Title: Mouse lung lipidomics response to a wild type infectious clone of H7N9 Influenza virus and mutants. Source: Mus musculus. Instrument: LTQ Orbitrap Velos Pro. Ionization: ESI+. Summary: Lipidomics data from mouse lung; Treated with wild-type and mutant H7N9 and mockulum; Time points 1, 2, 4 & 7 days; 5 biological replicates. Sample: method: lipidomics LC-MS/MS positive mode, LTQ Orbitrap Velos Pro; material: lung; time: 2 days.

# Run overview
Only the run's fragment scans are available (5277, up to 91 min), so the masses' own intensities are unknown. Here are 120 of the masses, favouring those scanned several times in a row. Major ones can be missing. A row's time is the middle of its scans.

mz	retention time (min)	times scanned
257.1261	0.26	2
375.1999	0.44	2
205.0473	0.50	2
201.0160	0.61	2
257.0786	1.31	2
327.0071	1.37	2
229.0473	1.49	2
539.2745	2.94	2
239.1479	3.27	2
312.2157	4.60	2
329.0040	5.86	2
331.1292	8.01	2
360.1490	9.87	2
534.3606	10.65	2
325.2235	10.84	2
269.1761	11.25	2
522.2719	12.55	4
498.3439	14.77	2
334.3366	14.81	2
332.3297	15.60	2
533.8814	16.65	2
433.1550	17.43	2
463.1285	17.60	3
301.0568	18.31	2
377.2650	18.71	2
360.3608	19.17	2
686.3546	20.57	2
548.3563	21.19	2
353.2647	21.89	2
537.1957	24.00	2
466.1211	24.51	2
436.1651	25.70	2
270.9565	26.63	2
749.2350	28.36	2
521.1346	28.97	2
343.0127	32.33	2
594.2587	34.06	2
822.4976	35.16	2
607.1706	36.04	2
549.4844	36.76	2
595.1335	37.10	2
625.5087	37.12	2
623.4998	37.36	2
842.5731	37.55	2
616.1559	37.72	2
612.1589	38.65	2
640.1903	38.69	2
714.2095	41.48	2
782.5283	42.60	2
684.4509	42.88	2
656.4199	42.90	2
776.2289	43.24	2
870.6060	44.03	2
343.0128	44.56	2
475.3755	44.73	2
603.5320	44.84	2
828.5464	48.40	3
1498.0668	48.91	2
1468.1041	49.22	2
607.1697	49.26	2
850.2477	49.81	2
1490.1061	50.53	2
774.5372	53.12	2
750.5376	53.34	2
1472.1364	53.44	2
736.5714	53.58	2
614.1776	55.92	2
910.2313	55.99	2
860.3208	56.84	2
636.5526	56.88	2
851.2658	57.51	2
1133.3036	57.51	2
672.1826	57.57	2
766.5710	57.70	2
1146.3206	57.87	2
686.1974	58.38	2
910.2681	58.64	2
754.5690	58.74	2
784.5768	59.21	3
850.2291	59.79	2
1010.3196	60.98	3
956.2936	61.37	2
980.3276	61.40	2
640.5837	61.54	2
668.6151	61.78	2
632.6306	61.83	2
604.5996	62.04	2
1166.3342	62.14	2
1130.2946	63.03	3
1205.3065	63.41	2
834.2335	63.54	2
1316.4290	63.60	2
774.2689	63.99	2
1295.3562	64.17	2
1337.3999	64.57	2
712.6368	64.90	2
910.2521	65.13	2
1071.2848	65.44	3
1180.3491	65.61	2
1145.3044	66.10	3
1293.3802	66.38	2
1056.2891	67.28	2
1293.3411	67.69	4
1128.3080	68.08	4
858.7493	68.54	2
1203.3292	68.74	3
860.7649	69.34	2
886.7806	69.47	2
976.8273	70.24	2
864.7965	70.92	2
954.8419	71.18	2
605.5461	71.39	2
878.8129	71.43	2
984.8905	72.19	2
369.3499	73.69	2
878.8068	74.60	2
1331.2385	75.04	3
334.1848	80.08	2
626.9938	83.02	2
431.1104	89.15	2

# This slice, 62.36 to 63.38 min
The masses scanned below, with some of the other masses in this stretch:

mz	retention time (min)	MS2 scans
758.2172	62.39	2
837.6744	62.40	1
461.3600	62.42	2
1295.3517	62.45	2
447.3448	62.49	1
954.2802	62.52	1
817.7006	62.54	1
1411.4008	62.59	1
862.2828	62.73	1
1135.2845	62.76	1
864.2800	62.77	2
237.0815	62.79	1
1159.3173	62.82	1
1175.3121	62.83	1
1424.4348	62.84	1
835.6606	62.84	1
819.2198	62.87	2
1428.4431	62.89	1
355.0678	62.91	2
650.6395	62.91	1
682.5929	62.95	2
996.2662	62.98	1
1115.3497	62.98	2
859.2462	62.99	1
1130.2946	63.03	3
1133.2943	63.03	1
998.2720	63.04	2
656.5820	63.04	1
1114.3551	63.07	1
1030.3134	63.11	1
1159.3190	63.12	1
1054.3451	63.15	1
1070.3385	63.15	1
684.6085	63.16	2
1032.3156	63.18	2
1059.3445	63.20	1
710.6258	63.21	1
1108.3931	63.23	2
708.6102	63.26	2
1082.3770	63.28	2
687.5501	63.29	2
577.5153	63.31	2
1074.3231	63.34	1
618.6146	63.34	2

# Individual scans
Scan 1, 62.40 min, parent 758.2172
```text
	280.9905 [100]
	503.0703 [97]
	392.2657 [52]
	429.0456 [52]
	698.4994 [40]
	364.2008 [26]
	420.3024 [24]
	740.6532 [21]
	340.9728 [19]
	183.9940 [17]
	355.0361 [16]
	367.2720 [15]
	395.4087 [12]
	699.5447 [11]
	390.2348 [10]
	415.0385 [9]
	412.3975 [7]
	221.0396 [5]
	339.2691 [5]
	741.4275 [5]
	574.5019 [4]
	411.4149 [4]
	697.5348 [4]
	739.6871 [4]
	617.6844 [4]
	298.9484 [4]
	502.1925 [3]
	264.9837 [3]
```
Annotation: Reads as siloxane background ion. This scan alone may not settle the call.

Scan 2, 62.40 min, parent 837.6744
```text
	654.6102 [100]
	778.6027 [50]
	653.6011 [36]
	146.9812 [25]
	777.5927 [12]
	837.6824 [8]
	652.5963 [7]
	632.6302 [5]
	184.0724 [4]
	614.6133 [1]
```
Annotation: Probably SM 42:1;O2, C47H95N2O6P, as [M+Na]+.
Assigned peaks:
- 837.6824 = precursor
- 778.6027 = C44H86NNaO6P+
- 146.9812 = C2H5NaO4P+

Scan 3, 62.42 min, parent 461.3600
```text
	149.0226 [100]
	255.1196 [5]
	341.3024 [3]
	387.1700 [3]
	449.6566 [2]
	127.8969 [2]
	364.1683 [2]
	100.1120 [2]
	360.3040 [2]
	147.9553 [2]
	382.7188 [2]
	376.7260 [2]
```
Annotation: Likely formula C29H48O4 ([M+H]+, ion C29H49O4+). Likely class: Benzene and substituted derivatives.
Structure candidates for C29H48O4 [M+H]+, most likely first:
- 0.16 1-O-decyl 2-O-undecyl benzene-1,2-dicarboxylate, CCCCCCCCCCCOC(=O)c1ccccc1C(=O)OCCCCCCCCCC
- 0.10 2-henicosoxycarbonylbenzoic acid, CCCCCCCCCCCCCCCCCCCCCOC(=O)c1ccccc1C(=O)O
- 0.03 2-O-heptan-2-yl 1-O-tetradecyl benzene-1,2-dicarboxylate, CCCCCCCCCCCCCCOC(=O)c1ccccc1C(=O)OC(C)CCCCC
- 0.71 something else
Assigned peaks:
- 149.0226 = C8H5O3+

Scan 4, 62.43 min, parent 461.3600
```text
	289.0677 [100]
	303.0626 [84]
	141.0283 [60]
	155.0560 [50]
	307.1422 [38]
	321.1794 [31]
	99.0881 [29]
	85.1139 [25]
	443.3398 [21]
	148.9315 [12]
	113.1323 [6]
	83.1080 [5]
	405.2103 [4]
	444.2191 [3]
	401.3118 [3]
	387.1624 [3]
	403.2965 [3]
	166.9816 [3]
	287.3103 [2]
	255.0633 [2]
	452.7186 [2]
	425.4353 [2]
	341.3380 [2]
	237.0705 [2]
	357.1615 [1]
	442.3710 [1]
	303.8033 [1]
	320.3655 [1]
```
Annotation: The ion is C29H49O4+. This scan alone may not settle the call. Much of the strong signal is not assigned to this ion.

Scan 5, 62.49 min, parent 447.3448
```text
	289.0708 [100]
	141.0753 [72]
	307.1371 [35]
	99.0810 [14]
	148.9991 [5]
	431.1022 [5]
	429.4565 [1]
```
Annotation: Best ion formula, uncertain: C28H47O4+. Much of the strong signal is not assigned to this ion.

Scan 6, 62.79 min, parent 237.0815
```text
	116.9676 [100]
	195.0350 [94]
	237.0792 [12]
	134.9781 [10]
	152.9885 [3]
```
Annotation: Reads as inorganic or metal-containing ion.

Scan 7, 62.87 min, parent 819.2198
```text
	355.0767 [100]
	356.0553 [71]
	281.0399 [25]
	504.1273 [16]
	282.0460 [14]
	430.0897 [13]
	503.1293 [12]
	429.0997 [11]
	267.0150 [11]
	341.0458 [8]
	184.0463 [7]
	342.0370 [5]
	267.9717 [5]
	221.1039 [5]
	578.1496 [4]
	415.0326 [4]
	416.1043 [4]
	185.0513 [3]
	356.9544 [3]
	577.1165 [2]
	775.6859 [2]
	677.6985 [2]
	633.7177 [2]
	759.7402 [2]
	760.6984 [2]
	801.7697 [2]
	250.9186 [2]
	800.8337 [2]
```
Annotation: Reads as siloxane background ion. This scan alone may not settle the call.

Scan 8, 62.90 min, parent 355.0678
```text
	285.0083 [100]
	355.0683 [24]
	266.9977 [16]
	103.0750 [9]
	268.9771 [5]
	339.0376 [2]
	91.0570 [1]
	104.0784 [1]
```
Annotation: Reads as siloxane background ion.

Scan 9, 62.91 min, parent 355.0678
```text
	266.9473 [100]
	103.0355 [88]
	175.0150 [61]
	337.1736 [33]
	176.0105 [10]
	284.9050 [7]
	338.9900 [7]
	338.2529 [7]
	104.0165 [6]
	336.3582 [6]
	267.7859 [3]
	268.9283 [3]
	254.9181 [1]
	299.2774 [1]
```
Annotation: Reads as siloxane background ion. This scan alone may not settle the call.

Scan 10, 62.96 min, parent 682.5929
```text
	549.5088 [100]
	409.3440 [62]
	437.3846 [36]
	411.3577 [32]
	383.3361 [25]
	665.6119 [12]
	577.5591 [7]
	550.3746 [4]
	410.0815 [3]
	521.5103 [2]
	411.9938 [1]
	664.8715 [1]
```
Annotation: The ion is C41H80NO6+. This scan alone may not settle the call.

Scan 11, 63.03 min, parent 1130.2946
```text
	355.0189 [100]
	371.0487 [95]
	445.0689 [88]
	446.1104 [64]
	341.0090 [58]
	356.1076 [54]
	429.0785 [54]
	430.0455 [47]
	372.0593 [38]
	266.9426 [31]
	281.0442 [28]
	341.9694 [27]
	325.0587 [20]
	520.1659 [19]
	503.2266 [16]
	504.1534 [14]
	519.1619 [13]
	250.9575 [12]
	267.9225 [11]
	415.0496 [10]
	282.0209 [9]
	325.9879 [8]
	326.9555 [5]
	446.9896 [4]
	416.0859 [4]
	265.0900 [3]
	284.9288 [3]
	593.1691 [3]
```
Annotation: Reads as siloxane background ion. This scan alone may not settle the call.

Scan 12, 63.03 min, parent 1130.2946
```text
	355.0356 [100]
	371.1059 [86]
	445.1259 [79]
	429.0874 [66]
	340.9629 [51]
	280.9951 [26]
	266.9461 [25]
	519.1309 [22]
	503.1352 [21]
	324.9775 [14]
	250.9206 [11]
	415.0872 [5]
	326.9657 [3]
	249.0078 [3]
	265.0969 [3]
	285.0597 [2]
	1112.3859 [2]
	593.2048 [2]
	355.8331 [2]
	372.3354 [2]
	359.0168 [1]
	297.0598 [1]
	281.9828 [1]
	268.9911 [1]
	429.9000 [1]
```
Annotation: Reads as siloxane background ion. This scan alone may not settle the call.

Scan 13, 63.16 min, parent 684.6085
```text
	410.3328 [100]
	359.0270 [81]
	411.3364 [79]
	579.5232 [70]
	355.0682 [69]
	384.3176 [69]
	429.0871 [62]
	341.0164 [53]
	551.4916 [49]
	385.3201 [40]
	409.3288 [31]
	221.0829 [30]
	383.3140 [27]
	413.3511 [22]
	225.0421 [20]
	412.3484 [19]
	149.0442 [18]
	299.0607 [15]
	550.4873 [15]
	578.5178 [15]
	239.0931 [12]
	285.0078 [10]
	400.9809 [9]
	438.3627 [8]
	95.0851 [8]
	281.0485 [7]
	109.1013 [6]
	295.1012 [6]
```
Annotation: Best ion formula, uncertain: C41H82NO6+. Much of the strong signal is not assigned to this ion.

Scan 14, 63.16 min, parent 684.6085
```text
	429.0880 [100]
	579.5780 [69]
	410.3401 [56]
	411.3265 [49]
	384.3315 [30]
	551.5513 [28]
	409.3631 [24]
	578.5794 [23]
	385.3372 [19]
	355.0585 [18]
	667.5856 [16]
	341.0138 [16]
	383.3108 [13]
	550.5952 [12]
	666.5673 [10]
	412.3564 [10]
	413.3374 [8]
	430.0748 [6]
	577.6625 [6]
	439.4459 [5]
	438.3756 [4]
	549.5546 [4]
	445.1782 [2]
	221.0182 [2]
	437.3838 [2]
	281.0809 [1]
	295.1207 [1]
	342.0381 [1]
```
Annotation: Best ion formula, uncertain: C41H82NO6+. This scan alone may not settle the call.

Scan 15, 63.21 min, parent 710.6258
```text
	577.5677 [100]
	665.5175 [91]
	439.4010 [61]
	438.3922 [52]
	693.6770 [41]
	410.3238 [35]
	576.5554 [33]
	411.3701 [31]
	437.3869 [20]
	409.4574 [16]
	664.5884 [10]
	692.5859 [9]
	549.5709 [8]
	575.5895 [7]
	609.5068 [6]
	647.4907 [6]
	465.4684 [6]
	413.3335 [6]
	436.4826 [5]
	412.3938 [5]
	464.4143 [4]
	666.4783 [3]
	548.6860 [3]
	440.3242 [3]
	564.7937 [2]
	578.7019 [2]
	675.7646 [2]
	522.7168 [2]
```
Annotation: Best ion formula, uncertain: C43H84NO6+. This scan alone may not settle the call.
Assigned peaks:
- 664.5884 = C41H78NO5+
- 609.5068 = C37H69O6+
- 577.5677 = C42H73+
- 438.3922 = C27H52NO3+
- 410.3238 = C24H44NO4+

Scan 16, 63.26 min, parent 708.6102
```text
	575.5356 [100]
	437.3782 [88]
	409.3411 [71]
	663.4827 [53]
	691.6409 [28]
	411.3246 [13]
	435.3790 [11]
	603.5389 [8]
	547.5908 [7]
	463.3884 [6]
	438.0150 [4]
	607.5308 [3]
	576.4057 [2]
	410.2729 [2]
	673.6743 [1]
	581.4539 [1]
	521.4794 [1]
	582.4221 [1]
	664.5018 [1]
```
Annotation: The ion is C43H82NO6+. This scan alone may not settle the call. Much of the strong signal is not assigned to this ion.

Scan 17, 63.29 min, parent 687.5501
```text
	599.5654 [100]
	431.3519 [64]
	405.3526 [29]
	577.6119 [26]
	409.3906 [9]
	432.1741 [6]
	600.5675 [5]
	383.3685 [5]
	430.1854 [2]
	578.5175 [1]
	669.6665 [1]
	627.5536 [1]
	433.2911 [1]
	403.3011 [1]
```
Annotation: The ion is C41H76NaO6+. This scan alone may not settle the call.

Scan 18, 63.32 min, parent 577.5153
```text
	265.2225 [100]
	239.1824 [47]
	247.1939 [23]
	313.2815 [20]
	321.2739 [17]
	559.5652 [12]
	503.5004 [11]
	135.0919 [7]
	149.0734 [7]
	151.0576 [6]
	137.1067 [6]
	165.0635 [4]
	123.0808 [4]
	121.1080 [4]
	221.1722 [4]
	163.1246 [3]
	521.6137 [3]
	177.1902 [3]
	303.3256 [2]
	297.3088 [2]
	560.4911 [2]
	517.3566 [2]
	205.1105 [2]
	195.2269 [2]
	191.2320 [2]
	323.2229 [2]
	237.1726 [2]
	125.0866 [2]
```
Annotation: The ion is C37H69O4+. This scan alone may not settle the call. Much of the strong signal is not assigned to this ion.

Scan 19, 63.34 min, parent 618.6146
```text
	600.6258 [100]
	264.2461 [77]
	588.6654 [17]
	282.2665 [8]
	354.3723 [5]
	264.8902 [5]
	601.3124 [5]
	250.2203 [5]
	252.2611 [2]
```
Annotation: The ion is C41H80NO2+. This scan alone may not settle the call. Much of the strong signal is not assigned to this ion.

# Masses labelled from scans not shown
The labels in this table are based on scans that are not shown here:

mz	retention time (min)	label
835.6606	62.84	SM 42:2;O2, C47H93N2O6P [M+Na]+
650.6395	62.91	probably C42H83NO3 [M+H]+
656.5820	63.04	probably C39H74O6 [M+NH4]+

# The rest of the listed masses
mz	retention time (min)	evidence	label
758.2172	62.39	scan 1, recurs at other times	probably a siloxane background ion (perhaps background, or a peak's tail)
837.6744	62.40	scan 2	likely SM 42:1;O2, C47H95N2O6P [M+Na]+
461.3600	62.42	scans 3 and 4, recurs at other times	probably C29H48O4 [M+H]+ (perhaps background, or a peak's tail)
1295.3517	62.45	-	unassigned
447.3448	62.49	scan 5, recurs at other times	tentatively C28H47O4+ (the spectrum may be mixed) (perhaps background, or a peak's tail)
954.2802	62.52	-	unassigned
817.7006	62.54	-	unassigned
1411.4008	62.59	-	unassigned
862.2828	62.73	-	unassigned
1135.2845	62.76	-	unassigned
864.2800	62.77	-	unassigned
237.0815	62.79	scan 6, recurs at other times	probably an inorganic or metal-containing ion (perhaps background, or a peak's tail)
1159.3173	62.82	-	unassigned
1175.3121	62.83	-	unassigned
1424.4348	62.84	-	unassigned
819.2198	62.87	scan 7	probably a siloxane background ion
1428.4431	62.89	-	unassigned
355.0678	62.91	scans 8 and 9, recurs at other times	probably a siloxane background ion (perhaps background, or a peak's tail)
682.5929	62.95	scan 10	probably C41H80NO6+
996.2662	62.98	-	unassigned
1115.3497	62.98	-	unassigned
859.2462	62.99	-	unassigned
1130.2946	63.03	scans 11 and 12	probably a siloxane background ion
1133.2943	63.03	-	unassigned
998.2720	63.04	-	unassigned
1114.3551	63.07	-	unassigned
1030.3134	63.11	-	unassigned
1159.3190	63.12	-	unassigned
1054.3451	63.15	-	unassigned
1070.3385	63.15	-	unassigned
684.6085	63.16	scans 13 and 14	tentatively C41H82NO6+ (the spectrum may be mixed)
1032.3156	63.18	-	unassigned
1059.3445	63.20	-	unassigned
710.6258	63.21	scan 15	tentatively C43H84NO6+
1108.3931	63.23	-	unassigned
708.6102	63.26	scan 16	probably C43H82NO6+ (the spectrum may be mixed)
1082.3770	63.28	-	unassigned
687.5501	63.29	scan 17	probably C41H76NaO6+
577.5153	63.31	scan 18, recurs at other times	probably C37H69O4+ (the spectrum may be mixed) (perhaps background, or a peak's tail)
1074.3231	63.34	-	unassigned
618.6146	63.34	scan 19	probably C41H80NO2+ (the spectrum may be mixed)